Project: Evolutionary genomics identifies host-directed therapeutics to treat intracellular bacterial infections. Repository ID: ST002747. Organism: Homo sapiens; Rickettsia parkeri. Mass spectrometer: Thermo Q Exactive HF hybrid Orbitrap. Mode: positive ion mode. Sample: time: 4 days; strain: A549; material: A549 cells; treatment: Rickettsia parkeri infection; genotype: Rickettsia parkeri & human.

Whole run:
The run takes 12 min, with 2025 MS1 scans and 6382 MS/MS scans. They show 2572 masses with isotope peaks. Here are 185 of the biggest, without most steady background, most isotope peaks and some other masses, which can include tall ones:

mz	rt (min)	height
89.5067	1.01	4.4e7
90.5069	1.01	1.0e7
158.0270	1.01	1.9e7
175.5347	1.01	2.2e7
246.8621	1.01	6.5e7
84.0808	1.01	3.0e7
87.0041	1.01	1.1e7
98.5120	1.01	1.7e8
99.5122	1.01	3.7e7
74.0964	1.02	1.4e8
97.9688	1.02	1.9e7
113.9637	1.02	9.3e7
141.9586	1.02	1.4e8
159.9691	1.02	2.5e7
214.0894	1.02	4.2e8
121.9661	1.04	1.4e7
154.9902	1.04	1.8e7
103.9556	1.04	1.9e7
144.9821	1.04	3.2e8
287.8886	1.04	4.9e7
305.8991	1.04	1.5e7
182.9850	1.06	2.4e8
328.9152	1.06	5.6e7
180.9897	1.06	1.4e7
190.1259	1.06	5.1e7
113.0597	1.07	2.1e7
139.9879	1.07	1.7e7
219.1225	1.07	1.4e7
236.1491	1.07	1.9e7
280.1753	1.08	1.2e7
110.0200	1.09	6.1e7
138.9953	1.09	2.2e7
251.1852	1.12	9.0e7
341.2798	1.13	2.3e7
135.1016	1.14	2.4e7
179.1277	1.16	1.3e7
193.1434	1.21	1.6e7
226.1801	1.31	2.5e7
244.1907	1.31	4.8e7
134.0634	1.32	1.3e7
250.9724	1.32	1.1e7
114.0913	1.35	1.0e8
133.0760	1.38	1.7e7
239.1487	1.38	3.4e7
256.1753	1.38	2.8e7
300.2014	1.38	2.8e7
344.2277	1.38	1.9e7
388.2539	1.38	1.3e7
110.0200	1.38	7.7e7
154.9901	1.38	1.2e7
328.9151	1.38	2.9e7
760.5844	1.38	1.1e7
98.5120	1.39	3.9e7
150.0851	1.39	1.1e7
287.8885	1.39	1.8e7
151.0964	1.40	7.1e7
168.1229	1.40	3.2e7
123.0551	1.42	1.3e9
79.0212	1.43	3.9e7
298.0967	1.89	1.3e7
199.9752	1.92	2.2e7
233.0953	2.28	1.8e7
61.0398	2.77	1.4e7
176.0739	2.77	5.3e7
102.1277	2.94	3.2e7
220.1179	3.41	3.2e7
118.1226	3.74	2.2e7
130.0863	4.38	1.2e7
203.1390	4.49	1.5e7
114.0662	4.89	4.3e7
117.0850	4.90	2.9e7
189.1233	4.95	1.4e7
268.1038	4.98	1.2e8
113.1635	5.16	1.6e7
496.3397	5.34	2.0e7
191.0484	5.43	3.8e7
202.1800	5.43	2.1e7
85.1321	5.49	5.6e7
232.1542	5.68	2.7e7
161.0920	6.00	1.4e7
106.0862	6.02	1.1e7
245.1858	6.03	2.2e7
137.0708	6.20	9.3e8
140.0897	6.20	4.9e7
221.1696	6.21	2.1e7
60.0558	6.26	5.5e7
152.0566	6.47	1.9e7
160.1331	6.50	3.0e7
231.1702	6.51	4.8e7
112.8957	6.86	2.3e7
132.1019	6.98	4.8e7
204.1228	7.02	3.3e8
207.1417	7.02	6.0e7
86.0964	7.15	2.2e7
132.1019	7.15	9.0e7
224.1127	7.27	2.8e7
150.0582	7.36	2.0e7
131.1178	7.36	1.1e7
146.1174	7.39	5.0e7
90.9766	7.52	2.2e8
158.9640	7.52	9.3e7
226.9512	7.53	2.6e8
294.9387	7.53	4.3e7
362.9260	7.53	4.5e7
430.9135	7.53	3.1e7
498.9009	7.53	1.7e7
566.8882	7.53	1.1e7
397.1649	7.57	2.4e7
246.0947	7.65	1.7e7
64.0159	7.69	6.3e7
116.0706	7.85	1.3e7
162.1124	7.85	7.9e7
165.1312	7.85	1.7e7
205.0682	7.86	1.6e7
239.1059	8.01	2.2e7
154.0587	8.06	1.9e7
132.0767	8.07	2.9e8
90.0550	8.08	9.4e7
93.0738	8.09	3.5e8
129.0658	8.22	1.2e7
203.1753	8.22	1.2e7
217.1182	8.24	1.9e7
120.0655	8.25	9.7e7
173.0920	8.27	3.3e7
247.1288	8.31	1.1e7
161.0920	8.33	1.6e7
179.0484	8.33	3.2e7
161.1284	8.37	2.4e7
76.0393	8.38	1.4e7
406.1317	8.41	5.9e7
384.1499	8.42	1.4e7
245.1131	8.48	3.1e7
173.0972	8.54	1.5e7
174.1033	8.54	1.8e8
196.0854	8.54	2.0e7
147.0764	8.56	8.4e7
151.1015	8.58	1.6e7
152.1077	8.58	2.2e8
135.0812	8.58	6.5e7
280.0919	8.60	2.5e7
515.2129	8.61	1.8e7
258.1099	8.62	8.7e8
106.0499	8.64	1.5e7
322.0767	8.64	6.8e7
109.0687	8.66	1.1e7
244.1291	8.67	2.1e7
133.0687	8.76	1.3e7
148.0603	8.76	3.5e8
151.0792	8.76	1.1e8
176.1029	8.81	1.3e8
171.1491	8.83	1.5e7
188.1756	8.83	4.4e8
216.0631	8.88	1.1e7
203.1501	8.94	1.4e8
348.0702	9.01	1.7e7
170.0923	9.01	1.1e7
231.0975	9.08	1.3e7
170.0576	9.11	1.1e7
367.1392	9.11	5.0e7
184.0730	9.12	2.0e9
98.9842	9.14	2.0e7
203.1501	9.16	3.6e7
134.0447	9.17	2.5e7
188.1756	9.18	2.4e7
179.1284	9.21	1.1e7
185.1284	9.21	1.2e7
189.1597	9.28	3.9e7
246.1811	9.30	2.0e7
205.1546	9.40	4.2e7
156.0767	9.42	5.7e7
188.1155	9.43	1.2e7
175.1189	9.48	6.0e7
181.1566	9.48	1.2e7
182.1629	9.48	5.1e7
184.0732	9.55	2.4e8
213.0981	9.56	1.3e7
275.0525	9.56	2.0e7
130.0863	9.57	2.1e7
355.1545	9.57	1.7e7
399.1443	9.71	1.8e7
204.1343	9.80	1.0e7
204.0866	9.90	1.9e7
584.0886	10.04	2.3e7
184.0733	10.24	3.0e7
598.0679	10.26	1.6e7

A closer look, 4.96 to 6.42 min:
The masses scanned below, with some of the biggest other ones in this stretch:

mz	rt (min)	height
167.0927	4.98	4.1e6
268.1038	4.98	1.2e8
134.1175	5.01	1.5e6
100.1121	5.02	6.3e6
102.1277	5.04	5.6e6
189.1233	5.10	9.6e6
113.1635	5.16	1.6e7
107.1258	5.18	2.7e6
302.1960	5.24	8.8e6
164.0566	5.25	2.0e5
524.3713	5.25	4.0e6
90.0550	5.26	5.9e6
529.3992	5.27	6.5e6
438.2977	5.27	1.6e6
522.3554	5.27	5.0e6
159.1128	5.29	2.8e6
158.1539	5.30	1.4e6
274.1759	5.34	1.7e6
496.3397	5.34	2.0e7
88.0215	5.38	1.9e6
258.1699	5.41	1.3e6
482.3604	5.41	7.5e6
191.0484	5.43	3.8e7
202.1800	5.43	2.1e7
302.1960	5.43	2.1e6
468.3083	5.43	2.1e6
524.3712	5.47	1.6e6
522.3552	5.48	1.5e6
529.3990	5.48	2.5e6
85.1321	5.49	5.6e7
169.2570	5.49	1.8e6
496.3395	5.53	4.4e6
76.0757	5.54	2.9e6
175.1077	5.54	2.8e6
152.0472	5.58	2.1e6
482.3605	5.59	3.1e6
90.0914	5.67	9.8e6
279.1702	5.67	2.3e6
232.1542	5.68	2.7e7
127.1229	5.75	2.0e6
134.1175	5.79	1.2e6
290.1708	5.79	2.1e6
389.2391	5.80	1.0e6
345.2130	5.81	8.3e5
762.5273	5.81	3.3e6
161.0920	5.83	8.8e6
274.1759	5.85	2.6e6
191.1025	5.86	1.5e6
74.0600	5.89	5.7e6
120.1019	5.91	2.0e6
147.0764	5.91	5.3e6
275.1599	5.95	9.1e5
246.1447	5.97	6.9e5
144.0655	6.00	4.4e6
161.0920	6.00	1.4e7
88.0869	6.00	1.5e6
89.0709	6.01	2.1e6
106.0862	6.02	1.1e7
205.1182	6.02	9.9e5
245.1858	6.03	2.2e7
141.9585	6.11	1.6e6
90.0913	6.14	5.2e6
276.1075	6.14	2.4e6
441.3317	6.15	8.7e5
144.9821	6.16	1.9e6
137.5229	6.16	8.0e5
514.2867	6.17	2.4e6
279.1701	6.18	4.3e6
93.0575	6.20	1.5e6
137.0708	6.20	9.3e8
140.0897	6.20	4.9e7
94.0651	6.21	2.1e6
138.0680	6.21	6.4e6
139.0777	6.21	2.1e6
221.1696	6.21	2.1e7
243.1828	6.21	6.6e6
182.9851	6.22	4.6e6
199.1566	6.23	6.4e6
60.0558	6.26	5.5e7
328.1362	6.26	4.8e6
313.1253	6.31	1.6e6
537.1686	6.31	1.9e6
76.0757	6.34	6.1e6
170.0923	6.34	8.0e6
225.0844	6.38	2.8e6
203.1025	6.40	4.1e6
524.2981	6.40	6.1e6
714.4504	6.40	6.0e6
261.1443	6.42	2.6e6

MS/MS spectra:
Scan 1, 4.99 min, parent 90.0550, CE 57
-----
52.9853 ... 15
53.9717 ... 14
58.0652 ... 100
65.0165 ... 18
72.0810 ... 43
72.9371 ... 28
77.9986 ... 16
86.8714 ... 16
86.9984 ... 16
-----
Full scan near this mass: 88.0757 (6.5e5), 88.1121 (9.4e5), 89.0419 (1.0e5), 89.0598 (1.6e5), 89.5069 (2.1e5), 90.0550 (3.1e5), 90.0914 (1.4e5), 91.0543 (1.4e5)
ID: Composition C3H8NO2+; not identified further. Much of the strong signal is not assigned to this ion.

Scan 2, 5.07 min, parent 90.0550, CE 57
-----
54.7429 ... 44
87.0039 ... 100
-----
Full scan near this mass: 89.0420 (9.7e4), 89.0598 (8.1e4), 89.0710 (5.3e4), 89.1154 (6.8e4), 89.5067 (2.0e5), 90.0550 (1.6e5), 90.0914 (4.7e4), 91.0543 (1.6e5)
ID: Composition C3H8NO2+; not identified further. This scan alone may not settle the call. Much of the strong signal is not assigned to this ion.

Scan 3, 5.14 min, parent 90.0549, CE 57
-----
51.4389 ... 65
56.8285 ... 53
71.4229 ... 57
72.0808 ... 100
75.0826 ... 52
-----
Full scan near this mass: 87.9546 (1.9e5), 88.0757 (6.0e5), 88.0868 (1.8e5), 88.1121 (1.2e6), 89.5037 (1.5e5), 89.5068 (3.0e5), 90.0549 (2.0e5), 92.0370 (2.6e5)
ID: Best ion formula, uncertain: C3H8NO2+. This scan alone may not settle the call. Much of the strong signal is not assigned to this ion.

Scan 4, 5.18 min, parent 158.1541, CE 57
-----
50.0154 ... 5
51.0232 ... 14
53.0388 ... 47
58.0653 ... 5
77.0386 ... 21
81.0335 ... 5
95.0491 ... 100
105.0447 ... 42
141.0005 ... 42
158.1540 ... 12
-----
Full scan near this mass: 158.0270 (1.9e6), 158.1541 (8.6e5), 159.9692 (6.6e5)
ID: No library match. No formula scored well. The spectrum may be mixed.

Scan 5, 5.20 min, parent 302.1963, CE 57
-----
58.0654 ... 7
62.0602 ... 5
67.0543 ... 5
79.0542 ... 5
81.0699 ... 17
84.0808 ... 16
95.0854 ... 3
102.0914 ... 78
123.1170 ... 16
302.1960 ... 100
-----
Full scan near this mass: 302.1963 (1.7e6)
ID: Tentatively CC1(C)CC(OC(=O)CCC(=O)O)CC(C)(C)N1CCO (C15H27NO5, [M+H]+). Confidence 0.63.
Ranked candidates for C15H27NO5 [M+H]+: CC1(C)CC(OC(=O)CCC(=O)O)CC(C)(C)N1CCO, p=63%; CC1(C)CC(O)CC(C)(C)N1CCOC(=O)CCC(=O)O, p=5%; CCON1C(C)(C)CC(OC(=O)CCC(=O)O)CC1(C)C, p=4%; CC(O)N1C(C)(C)CC(OC(=O)CCC(=O)O)CC1(C)C, p=3%; none of these, p=25%
Peak assignments: 58.0654 = C3H8N+; 62.0602 = C2H8NO+; 67.0543 = C5H7+; 79.0542 = C6H7+; 81.0699 = C6H9+; 84.0808 = C5H10N+; 102.0914 = C5H12NO+; 123.1170 = C9H15+; 302.1960 = C15H28NO5+ (precursor)

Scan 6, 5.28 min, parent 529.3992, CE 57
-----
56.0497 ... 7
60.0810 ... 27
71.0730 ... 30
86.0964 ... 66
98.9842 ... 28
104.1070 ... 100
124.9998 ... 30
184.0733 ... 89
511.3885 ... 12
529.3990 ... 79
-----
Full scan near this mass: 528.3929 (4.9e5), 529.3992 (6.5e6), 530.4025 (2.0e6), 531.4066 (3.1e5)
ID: Precursor ion composition C32H53N2O4+; no structure assigned.
Peak assignments: 56.0497 = C3H6N+; 60.0810 = C3H10N+; 86.0964 = C5H12N+; 104.1070 = C5H14NO+; 511.3885 = C32H51N2O3+ (H2O lost); 529.3990 = C32H53N2O4+ (precursor)

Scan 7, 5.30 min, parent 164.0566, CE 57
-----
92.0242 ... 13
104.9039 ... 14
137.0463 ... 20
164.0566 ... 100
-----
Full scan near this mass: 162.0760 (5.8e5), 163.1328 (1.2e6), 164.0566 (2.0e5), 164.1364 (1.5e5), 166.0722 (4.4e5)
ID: C6H6N5O+; most likely C6H5N5O as [M+H]+. No structure assigned. Confidence 0.82.
Ranked candidates for C6H5N5O [M+H]+: Pterin, Nc1nc(O)c2nccnc2n1, p=44%; 4-amino-3H-pteridin-2-one, Nc1[nH]c(=O)nc2nccnc12, p=6%; 2-Amino-6-oxy-pteridin, Nc1ncc2[nH]c(=O)cnc2n1, p=6%; none of these, p=44%
Peak assignments: 92.0242 = C4H2N3+ (C2H4N2O lost); 137.0463 = C5H5N4O+ (HCN lost); 164.0566 = C6H6N5O+ (precursor)

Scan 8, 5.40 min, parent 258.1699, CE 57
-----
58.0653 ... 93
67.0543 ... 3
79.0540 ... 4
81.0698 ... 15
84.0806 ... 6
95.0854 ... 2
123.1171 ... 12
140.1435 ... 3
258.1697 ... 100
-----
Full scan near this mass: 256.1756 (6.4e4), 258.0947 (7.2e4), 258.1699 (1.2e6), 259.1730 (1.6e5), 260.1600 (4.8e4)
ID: Composition C13H24NO4+; not identified further. Confidence 1.00.
Peak assignments: 58.0653 = C3H8N+; 81.0698 = C6H9+; 84.0806 = C5H10N+; 123.1171 = C9H15+; 258.1697 = C13H24NO4+ (precursor)

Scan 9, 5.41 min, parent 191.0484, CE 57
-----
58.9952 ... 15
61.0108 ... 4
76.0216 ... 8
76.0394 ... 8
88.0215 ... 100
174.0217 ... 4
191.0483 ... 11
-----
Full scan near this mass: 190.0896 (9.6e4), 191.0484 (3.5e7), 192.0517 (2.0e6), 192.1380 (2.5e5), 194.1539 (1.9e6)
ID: C6H11N2O3S+; most likely C6H10N2O3S as [M+H]+. No structure assigned. Confidence 1.00. Class: Carboxylic acids and derivatives.
Ranked candidates for C6H10N2O3S [M+H]+: 2-[[(4R)-1,3-thiazolidine-4-carbonyl]amino]acetic acid, O=C(O)CNC(=O)C1CSCN1 (in silico), p=19%; none of these, p=81%
Peak assignments: 58.9952 = C2H3S+; 61.0108 = C2H5S+; 76.0216 = C2H6NS+; 76.0394 = C2H6NO2+; 88.0215 = C3H6NS+; 174.0217 = C6H8NO3S+ (NH3 lost); 191.0483 = C6H11N2O3S+ (precursor)

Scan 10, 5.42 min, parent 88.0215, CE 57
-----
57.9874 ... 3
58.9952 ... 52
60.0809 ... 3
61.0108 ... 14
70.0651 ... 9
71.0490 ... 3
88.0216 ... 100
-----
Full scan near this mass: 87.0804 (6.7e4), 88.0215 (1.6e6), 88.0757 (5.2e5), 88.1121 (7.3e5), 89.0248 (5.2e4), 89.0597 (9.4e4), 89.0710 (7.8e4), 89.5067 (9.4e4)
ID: Comes out with scan 9, whose fragments include this mass, so it may be a piece broken off in the ion source. From this scan alone: Composition C3H6NS+; not identified further. May be an in-source fragment. Confidence 1.00.
Peak assignments: 58.9952 = C2H3S+ (CH3N lost); 61.0108 = C2H5S+ (HCN lost); 88.0216 = C3H6NS+ (precursor)

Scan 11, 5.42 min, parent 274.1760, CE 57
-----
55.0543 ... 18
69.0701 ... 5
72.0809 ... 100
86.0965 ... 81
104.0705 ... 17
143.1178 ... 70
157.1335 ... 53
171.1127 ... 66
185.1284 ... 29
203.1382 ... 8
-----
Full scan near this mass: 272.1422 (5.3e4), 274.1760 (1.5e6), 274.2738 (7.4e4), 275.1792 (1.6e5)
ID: C12H24N3O4+; most likely C12H23N3O4 as [M+H]+. No structure assigned. Confidence 0.99. Class: Polypeptides.
Peak assignments: 55.0543 = C4H7+; 69.0701 = C5H9+; 72.0809 = C4H10N+; 86.0965 = C5H12N+; 104.0705 = C4H10NO2+; 143.1178 = C7H15N2O+; 157.1335 = C8H17N2O+; 171.1127 = C8H15N2O2+; 185.1284 = C9H17N2O2+ (C3H7NO2 lost); 203.1382 = C9H19N2O3+ (C3H5NO lost)

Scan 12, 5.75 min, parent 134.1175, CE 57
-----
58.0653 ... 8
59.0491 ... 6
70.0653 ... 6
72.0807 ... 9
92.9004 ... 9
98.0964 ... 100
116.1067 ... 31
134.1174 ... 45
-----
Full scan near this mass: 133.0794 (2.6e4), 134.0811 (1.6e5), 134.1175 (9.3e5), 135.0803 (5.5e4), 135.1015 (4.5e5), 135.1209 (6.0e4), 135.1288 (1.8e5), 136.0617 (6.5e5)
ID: C6H15NO2, seen as [M+H]+. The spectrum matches Diisopropanolamine, CC(O)CNCC(C)O (MSI level 2).
Peak assignments: 58.0653 = C3H8N+ (C3H8O2 lost); 59.0491 = C3H7O+ (C3H9NO lost); 70.0653 = C4H8N+; 98.0964 = C6H12N+ (2 H2O lost); 116.1067 = C6H14NO+ (H2O lost); 134.1174 = C6H16NO2+ (precursor)

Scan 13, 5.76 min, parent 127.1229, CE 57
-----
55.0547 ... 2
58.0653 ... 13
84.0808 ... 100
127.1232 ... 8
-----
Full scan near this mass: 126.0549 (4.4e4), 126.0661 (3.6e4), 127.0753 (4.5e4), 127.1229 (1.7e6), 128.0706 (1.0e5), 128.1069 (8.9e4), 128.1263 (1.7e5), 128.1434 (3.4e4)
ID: C7H15N2+; most likely C7H14N2 as [M+H]+. No structure assigned. Confidence 0.72.
Peak assignments: 58.0653 = C3H8N+ (C4H7N lost); 84.0808 = C5H10N+ (C2H5N lost); 127.1232 = C7H15N2+ (precursor)

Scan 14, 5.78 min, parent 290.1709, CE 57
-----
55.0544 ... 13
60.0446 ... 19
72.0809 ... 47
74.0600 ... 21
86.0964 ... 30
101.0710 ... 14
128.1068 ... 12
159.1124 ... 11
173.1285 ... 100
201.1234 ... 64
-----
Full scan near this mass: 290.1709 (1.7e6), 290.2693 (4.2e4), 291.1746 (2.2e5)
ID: C12H24N3O5+; most likely C12H23N3O5 as [M+H]+. No structure assigned. Confidence 0.97.
Ranked candidates for C12H23N3O5 [M+H]+: Ser-Ile-Ala, CCC(C)C(NC(=O)C(N)CO)C(=O)NC(C)C(=O)O, p=7%; Leu-Ser-Ala, CC(C)CC(N)C(=O)NC(CO)C(=O)NC(C)C(=O)O, p=5%; Ser-Leu-Ala, CC(C)CC(NC(=O)C(N)CO)C(=O)NC(C)C(=O)O, p=5%; none of these, p=83%
Peak assignments: 55.0544 = C4H7+; 60.0446 = C2H6NO+; 72.0809 = C4H10N+; 74.0600 = C3H8NO+; 86.0964 = C5H12N+; 101.0710 = C4H9N2O+; 128.1068 = C7H14NO+; 159.1124 = C7H15N2O2+; 173.1285 = C8H17N2O2+; 201.1234 = C9H17N2O3+ (C3H7NO2 lost)

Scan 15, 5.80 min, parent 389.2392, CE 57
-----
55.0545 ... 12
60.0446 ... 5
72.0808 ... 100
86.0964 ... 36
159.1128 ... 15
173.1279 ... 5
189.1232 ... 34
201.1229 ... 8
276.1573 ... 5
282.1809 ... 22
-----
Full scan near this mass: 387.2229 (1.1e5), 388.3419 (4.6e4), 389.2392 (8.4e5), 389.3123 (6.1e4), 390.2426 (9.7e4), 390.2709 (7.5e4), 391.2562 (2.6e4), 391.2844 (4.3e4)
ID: C17H33N4O6+; most likely C17H32N4O6 as [M+H]+. No structure assigned. Confidence 0.99. Class: Polypeptides.
Ranked candidates for C17H32N4O6 [M+H]+: CC(C)CC(N)C(=O)NC(CO)C(=O)NC(C(=O)NC(C)C(=O)O)C(C)C (in silico), p=13%; none of these, p=87%
Peak assignments: 55.0545 = C4H7+; 60.0446 = C2H6NO+; 72.0808 = C4H10N+; 86.0964 = C5H12N+; 159.1128 = C7H15N2O2+; 173.1279 = C8H17N2O2+; 189.1232 = C8H17N2O3+; 201.1229 = C9H17N2O3+; 282.1809 = C14H24N3O3+

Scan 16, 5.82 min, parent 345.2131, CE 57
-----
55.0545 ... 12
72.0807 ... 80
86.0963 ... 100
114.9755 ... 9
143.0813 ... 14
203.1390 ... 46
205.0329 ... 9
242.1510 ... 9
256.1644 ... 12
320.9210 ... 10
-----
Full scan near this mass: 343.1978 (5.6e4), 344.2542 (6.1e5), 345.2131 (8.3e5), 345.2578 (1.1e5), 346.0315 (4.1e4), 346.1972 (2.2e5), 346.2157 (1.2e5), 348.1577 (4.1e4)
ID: C15H29N4O5+; most likely C15H28N4O5 as [M+H]+. No structure assigned. Confidence 0.92. Class: Polypeptides.
Ranked candidates for C15H28N4O5 [M+H]+: CC(C)CC(NC(=O)C(C)NC(=O)C(C)N)C(=O)NC(C)C(=O)O (in silico), p=13%; CCC(C)C(NC(=O)C(C)NC(=O)C(C)N)C(=O)NC(C)C(=O)O (in silico), p=7%; none of these, p=80%
Peak assignments: 55.0545 = C4H7+; 72.0807 = C4H10N+; 86.0963 = C5H12N+; 143.0813 = C6H11N2O2+; 203.1390 = C9H19N2O3+

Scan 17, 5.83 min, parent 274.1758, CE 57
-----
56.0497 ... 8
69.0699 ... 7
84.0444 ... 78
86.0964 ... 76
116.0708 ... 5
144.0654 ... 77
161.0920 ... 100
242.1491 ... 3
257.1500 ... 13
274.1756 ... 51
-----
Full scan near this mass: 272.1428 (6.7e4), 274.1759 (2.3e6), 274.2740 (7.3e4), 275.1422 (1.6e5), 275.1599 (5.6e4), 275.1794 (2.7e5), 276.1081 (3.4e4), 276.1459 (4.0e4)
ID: C12H24N3O4+; most likely C12H23N3O4 as [M+H]+. No structure assigned. Confidence 0.99. Class: Carboxylic acids and derivatives.
Ranked candidates for C12H23N3O4 [M+H]+: COC(=O)C(CCC(N)=O)NC(=O)C(N)CC(C)C (in silico), p=13%; CCC(C)C(N)C(=O)NC(CCC(N)=O)C(=O)OC (in silico), p=5%; none of these, p=82%
Peak assignments: 56.0497 = C3H6N+; 69.0699 = C5H9+; 84.0444 = C4H6NO+; 86.0964 = C5H12N+; 116.0708 = C5H10NO2+; 144.0654 = C6H10NO3+; 161.0920 = C6H13N2O3+; 257.1500 = C12H21N2O4+ (NH3 lost); 274.1756 = C12H24N3O4+ (precursor)

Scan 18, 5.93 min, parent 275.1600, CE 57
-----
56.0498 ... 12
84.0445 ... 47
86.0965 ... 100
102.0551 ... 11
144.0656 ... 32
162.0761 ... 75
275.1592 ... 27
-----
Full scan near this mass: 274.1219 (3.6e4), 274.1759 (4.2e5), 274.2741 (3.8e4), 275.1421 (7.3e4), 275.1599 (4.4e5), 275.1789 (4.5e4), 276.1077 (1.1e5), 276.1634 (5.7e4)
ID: C12H23N2O5+; most likely C12H22N2O5 as [M+H]+. No structure assigned. Confidence 1.00. Class: Carboxylic acids and derivatives.
Ranked candidates for C12H22N2O5 [M+H]+: COC(=O)C(CCC(=O)O)NC(=O)C(N)CC(C)C (in silico), p=11%; none of these, p=89%
Peak assignments: 56.0498 = C3H6N+; 84.0445 = C4H6NO+; 86.0965 = C5H12N+; 102.0551 = C4H8NO2+; 144.0656 = C6H10NO3+; 162.0761 = C6H12NO4+; 275.1592 = C12H23N2O5+ (precursor)

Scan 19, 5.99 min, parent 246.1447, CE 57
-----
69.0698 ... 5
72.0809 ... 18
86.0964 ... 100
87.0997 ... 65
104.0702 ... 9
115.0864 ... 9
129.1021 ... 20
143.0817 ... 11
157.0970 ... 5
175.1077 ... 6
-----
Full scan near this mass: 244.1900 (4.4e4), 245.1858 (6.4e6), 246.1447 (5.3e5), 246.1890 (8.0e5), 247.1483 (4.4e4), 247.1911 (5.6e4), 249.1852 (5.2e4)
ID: Composition C10H20N3O4+; not identified further. Confidence 0.97.
Peak assignments: 69.0698 = C5H9+; 72.0809 = C4H10N+; 86.0964 = C5H12N+; 104.0702 = C4H10NO2+; 115.0864 = C5H11N2O+; 129.1021 = C6H13N2O+; 143.0817 = C6H11N2O2+; 157.0970 = C7H13N2O2+ (C3H7NO2 lost); 175.1077 = C7H15N2O3+ (C3H5NO lost)

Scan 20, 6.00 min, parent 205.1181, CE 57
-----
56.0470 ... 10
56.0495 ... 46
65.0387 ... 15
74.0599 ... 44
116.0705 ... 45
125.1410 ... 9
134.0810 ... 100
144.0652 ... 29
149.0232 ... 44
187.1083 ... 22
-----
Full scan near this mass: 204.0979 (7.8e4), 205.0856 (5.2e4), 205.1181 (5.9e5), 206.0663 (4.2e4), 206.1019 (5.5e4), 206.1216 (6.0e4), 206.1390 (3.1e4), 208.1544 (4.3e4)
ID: C8H17N2O4+; most likely C8H16N2O4 as [M+H]+. No structure assigned. Confidence 0.96. Class: Carboxylic acids and derivatives.
Ranked candidates for C8H16N2O4 [M+H]+: methyl 2-(2-aminopropanoylamino)-3-hydroxybutanoate, COC(=O)C(NC(=O)C(C)N)C(C)O, p=50%; none of these, p=50%
Peak assignments: 56.0495 = C3H6N+; 65.0387 = C5H5+; 74.0599 = C3H8NO+; 116.0705 = C5H10NO2+ (C3H7NO2 lost); 134.0810 = C5H12NO3+ (C3H5NO lost); 144.0652 = C6H10NO3+ (C2H7NO lost); 187.1083 = C8H15N2O3+ (H2O lost)

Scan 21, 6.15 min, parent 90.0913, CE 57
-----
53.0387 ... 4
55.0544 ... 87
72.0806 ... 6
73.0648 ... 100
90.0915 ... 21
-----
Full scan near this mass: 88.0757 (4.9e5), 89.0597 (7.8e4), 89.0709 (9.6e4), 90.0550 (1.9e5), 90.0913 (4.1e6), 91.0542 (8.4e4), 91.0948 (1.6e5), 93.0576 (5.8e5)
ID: Composition C4H12NO+; not identified further. Confidence 1.00.
Ranked candidates for C4H11NO [M+H]+: 4-Amino-1-butanol, NCCCCO, p=12%; none of these, p=88%
Peak assignments: 55.0544 = C4H7+ (H2O + NH3 lost); 72.0806 = C4H10N+ (H2O lost); 73.0648 = C4H9O+ (NH3 lost); 90.0915 = C4H12NO+ (precursor)

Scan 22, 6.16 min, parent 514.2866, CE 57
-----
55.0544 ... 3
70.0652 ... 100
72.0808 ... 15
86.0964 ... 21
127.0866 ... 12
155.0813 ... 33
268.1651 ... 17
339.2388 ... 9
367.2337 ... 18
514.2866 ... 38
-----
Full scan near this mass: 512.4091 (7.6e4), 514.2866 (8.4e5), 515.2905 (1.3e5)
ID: C23H40N5O8+; most likely C23H39N5O8 as [M+H]+. No structure assigned. Confidence 0.99. Class: Polypeptides.
Peak assignments: 70.0652 = C4H8N+; 72.0808 = C4H10N+; 86.0964 = C5H12N+; 127.0866 = C6H11N2O+; 155.0813 = C7H11N2O2+; 268.1651 = C13H22N3O3+; 339.2388 = C17H31N4O3+; 514.2866 = C23H40N5O8+ (precursor)

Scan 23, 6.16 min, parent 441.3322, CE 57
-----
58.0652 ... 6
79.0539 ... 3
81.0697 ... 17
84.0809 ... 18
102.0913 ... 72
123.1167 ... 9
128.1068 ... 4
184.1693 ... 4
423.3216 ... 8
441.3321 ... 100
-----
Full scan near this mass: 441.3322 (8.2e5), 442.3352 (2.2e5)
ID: C24H45N2O5+; most likely C24H44N2O5 as [M+H]+. No structure assigned. Confidence 0.86.
Ranked candidates for C24H44N2O5 [M+H]+: CC1(C)CC(OC(=O)CCC(=O)OC2CC(C)(C)N(CCO)C(C)(C)C2)CC(C)(C)N1 (in silico), p=16%; none of these, p=84%
Peak assignments: 58.0652 = C3H8N+; 79.0539 = C6H7+; 81.0697 = C6H9+; 84.0809 = C5H10N+; 102.0913 = C5H12NO+; 123.1167 = C9H15+; 128.1068 = C7H14NO+; 184.1693 = C11H22NO+; 423.3216 = C24H43N2O4+ (H2O lost); 441.3321 = C24H45N2O5+ (precursor)

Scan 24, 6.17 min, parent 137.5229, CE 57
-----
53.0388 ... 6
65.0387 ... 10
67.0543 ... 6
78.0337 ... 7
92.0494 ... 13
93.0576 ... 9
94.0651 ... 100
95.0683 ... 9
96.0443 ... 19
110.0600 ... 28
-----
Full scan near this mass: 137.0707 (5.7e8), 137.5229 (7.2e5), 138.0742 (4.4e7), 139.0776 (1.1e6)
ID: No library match. No formula scored well. The spectrum may be mixed.

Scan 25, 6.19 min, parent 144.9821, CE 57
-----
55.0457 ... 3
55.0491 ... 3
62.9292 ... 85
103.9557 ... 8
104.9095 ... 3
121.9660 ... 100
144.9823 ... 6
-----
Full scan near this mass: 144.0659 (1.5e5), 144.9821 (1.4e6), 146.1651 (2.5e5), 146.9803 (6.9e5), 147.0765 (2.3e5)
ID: Likely inorganic or metal-containing ion. Confidence 0.80.

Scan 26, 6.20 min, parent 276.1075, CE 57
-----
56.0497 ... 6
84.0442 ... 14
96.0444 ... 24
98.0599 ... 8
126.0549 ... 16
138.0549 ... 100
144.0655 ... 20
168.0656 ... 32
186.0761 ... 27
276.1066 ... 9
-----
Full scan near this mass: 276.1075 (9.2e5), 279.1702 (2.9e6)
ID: [M+H-H2O]+ of C11H19NO8, probably N-Acetylmuramic Acid, CC(=O)NC1C(O)OC(CO)C(O)C1OC(C)C(=O)O. Confidence 0.77. Class: Organooxygen compounds.
Ranked candidates: N-Acetylmuramic Acid, CC(=O)NC1C(O)OC(CO)C(O)C1OC(C)C(=O)O as [M+H-H2O]+, p=77%; CC(O)=NC1C2OCC(O2)C(O)C1OC(C)C(=O)O as [M+H]+, p=13%; none of these, p=10%
Peak assignments: 56.0497 = C3H6N+; 84.0442 = C4H6NO+; 96.0444 = C5H6NO+; 98.0599 = C5H8NO+; 126.0549 = C6H8NO2+; 138.0549 = C7H8NO2+; 144.0655 = C6H10NO3+; 168.0656 = C8H10NO3+; 186.0761 = C8H12NO4+ (C3H6O3 lost); 276.1066 = C11H18NO7+ (precursor)

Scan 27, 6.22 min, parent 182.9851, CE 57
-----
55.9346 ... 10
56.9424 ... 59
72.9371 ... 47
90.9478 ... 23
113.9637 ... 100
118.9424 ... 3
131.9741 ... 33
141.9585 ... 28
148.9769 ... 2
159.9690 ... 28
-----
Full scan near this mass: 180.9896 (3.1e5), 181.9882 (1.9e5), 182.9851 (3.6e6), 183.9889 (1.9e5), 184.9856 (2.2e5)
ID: Likely inorganic or metal-containing ion. Confidence 0.80.

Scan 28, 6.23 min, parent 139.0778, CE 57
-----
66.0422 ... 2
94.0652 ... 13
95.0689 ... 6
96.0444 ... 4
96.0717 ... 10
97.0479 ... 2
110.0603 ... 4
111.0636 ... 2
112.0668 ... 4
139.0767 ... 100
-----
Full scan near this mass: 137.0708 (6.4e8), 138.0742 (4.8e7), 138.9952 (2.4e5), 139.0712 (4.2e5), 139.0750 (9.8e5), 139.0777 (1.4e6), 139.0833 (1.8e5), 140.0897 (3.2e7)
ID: Composition C7H9N2O+; not identified further. What was isolated is the M+2 isotope of that ion. The spectrum may be mixed.

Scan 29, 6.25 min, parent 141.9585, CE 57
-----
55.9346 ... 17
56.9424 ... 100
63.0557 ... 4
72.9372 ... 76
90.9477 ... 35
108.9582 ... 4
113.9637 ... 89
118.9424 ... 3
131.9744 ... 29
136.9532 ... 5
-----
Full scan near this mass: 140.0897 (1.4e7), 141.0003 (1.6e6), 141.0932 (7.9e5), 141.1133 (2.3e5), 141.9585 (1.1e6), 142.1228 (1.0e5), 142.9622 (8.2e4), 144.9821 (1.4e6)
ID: Likely inorganic or metal-containing ion. Confidence 0.80.

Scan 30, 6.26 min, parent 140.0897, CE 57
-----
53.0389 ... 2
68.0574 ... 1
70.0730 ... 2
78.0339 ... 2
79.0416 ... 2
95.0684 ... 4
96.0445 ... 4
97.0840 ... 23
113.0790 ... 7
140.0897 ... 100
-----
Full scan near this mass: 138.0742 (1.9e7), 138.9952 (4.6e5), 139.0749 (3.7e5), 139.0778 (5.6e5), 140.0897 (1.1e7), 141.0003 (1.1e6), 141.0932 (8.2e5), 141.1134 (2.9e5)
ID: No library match. No formula scored well. Precursor loses HCN to 113.0790, HNCO to 97.0840, CH3NO to 95.0684.

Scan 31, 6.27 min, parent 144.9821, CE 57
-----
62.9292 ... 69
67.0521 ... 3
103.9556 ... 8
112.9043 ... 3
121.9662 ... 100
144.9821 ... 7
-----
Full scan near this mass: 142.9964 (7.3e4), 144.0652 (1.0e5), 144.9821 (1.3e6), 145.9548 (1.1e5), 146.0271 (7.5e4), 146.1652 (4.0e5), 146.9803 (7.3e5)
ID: Likely inorganic or metal-containing ion. Confidence 0.80.

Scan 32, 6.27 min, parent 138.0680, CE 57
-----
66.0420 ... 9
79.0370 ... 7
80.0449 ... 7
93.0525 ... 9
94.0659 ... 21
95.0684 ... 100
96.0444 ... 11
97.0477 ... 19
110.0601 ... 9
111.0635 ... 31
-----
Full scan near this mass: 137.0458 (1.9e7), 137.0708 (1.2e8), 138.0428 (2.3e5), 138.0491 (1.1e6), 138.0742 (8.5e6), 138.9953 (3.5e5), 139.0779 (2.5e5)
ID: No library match. No formula scored well. By mass alone: 110.0601 C6H8NO+, 96.0444 C5H6NO+. The spectrum may be mixed.

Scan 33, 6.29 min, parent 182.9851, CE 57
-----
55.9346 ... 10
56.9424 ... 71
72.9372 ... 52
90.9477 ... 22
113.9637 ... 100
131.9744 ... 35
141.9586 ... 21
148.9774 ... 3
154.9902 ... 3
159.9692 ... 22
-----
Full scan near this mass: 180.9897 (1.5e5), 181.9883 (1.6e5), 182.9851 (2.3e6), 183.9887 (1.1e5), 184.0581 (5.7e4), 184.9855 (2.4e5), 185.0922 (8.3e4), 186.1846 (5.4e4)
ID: Likely inorganic or metal-containing ion. Confidence 0.80.

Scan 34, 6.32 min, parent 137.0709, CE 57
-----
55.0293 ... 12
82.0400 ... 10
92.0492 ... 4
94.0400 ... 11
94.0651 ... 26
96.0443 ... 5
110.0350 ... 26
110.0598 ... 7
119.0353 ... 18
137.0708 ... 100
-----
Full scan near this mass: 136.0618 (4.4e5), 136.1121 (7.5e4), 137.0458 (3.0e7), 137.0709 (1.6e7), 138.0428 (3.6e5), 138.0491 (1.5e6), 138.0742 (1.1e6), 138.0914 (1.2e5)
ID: [M]+ of C7H9N2O, probably 1-Methylnicotinamide, C[n+]1cccc(C(N)=O)c1. The spectrum may be mixed.

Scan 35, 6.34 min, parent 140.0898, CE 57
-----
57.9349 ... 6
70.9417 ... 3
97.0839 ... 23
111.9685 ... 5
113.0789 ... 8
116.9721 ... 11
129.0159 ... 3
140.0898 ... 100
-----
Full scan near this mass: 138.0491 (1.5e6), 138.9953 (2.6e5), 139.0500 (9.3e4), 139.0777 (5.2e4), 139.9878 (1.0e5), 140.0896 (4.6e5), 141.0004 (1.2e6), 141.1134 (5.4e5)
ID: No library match. No formula scored well. Precursor loses HCN to 113.0789, HNCO to 97.0839.

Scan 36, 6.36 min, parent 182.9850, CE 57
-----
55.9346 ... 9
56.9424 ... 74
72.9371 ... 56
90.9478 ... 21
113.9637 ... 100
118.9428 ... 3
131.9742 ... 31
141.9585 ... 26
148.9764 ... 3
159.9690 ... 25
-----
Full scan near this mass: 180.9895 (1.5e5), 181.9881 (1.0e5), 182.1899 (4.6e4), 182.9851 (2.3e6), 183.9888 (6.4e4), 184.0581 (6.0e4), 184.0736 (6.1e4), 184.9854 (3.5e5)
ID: Likely inorganic or metal-containing ion. Confidence 0.80.

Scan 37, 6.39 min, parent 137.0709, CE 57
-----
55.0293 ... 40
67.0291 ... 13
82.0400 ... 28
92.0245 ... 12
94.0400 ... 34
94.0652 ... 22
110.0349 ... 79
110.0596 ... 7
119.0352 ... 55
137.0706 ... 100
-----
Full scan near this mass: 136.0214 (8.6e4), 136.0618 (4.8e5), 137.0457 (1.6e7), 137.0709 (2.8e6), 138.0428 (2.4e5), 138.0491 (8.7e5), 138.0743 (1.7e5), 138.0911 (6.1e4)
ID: Composition C7H9N2O+; not identified further. The spectrum may be mixed.

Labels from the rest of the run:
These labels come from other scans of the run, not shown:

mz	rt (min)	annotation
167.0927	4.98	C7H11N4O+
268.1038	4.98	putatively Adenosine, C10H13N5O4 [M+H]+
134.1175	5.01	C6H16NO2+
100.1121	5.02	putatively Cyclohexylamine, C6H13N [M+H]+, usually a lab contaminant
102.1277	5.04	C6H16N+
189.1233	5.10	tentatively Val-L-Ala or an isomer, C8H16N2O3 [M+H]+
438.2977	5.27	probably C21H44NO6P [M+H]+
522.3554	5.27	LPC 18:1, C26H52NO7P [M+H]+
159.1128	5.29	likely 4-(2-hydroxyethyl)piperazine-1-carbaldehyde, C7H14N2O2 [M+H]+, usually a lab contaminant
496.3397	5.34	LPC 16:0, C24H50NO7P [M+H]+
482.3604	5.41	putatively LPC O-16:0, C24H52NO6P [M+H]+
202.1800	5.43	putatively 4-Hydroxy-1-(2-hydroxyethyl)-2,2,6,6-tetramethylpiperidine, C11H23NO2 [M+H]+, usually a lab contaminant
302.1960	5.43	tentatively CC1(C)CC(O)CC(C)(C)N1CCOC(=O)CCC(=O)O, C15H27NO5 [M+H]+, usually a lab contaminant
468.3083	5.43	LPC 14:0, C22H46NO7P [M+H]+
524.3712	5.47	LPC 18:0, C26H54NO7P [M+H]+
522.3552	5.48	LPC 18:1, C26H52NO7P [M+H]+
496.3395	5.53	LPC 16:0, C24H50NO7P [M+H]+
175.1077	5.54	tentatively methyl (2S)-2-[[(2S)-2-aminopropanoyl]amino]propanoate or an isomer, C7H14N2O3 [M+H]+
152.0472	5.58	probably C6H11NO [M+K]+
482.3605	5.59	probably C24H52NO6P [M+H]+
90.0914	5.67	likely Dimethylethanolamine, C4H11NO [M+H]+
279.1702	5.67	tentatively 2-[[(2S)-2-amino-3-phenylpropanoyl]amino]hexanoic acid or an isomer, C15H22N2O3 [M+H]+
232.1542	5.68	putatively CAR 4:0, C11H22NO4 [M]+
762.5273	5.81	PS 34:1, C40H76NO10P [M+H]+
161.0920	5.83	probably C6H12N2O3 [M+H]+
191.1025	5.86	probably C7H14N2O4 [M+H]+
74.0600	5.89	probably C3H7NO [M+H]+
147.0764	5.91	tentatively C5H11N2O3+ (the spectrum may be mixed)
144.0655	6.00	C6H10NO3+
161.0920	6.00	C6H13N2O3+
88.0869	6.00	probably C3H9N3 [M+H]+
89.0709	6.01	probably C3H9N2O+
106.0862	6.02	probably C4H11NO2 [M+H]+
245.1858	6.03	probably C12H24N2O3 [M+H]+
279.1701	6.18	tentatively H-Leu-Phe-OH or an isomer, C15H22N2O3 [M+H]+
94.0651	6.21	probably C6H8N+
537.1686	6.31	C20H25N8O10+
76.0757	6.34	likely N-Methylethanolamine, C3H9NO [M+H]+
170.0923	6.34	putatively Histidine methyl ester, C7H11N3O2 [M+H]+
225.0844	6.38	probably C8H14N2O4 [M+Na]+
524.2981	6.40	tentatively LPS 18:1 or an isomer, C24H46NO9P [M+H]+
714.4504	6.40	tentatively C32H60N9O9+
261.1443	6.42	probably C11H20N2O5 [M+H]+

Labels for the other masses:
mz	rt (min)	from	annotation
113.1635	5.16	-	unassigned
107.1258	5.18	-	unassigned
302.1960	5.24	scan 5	tentatively CC1(C)CC(OC(=O)CCC(=O)O)CC(C)(C)N1CCO, C15H27NO5 [M+H]+, usually a lab contaminant
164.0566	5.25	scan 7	probably C6H5N5O [M+H]+
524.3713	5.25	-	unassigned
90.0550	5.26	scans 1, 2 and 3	probably C3H8NO2+ (the spectrum may be mixed)
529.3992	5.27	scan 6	C32H53N2O4+
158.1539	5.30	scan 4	unassigned
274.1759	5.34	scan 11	probably C12H23N3O4 [M+H]+
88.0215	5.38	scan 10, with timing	C3H6NS+, probably an in-source fragment of the molecule that gives 191.0484 (C6H10N2O3S)
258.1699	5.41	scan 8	C13H24NO4+
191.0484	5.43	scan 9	probably C6H10N2O3S [M+H]+
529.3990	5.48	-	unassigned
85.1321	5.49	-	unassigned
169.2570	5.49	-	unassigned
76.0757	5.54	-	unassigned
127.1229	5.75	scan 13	probably C7H14N2 [M+H]+
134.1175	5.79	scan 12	putatively Diisopropanolamine, C6H15NO2 [M+H]+, usually a lab contaminant
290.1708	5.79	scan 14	probably C12H23N3O5 [M+H]+
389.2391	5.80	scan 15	probably C17H32N4O6 [M+H]+
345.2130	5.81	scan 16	probably C15H28N4O5 [M+H]+
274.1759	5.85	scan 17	probably C12H23N3O4 [M+H]+
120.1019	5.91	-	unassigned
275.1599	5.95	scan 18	probably C12H22N2O5 [M+H]+
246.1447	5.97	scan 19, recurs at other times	C10H20N3O4+ (perhaps background, or a peak's tail)
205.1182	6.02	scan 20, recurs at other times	probably C8H16N2O4 [M+H]+ (perhaps background, or a peak's tail)
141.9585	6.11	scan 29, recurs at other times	probably an inorganic or metal-containing ion (perhaps background, or a peak's tail)
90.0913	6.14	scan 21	C4H12NO+
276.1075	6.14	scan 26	likely N-Acetylmuramic Acid, C11H19NO8 [M+H-H2O]+
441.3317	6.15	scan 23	probably C24H44N2O5 [M+H]+
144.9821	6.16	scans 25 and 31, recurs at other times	probably an inorganic or metal-containing ion (perhaps background, or a peak's tail)
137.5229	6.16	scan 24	unassigned
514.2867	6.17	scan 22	probably C23H39N5O8 [M+H]+
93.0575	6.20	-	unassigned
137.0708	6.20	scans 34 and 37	likely 1-Methylnicotinamide, C7H9N2O [M]+ (the spectrum may be mixed)
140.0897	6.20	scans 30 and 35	unassigned
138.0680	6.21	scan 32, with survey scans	probably an isotope peak of 137.0708
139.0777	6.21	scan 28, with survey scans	probably an isotope peak of 137.0708
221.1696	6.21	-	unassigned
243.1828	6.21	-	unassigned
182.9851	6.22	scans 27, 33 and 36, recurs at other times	probably an inorganic or metal-containing ion (perhaps background, or a peak's tail)
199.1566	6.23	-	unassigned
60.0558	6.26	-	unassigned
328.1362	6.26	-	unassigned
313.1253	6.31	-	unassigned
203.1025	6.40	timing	probably [M+H]+ of the molecule that gives 225.0844 (C8H14N2O4)

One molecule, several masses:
- At 5.43 min, 2 masses probably come from one molecule, C6H10N2O3S: 191.0484 [M+H]+ and 88.0215 fragment.
- At 6.38 min, 2 masses probably come from one molecule, C8H14N2O4: 225.0844 [M+Na]+ and 203.1025 [M+H]+.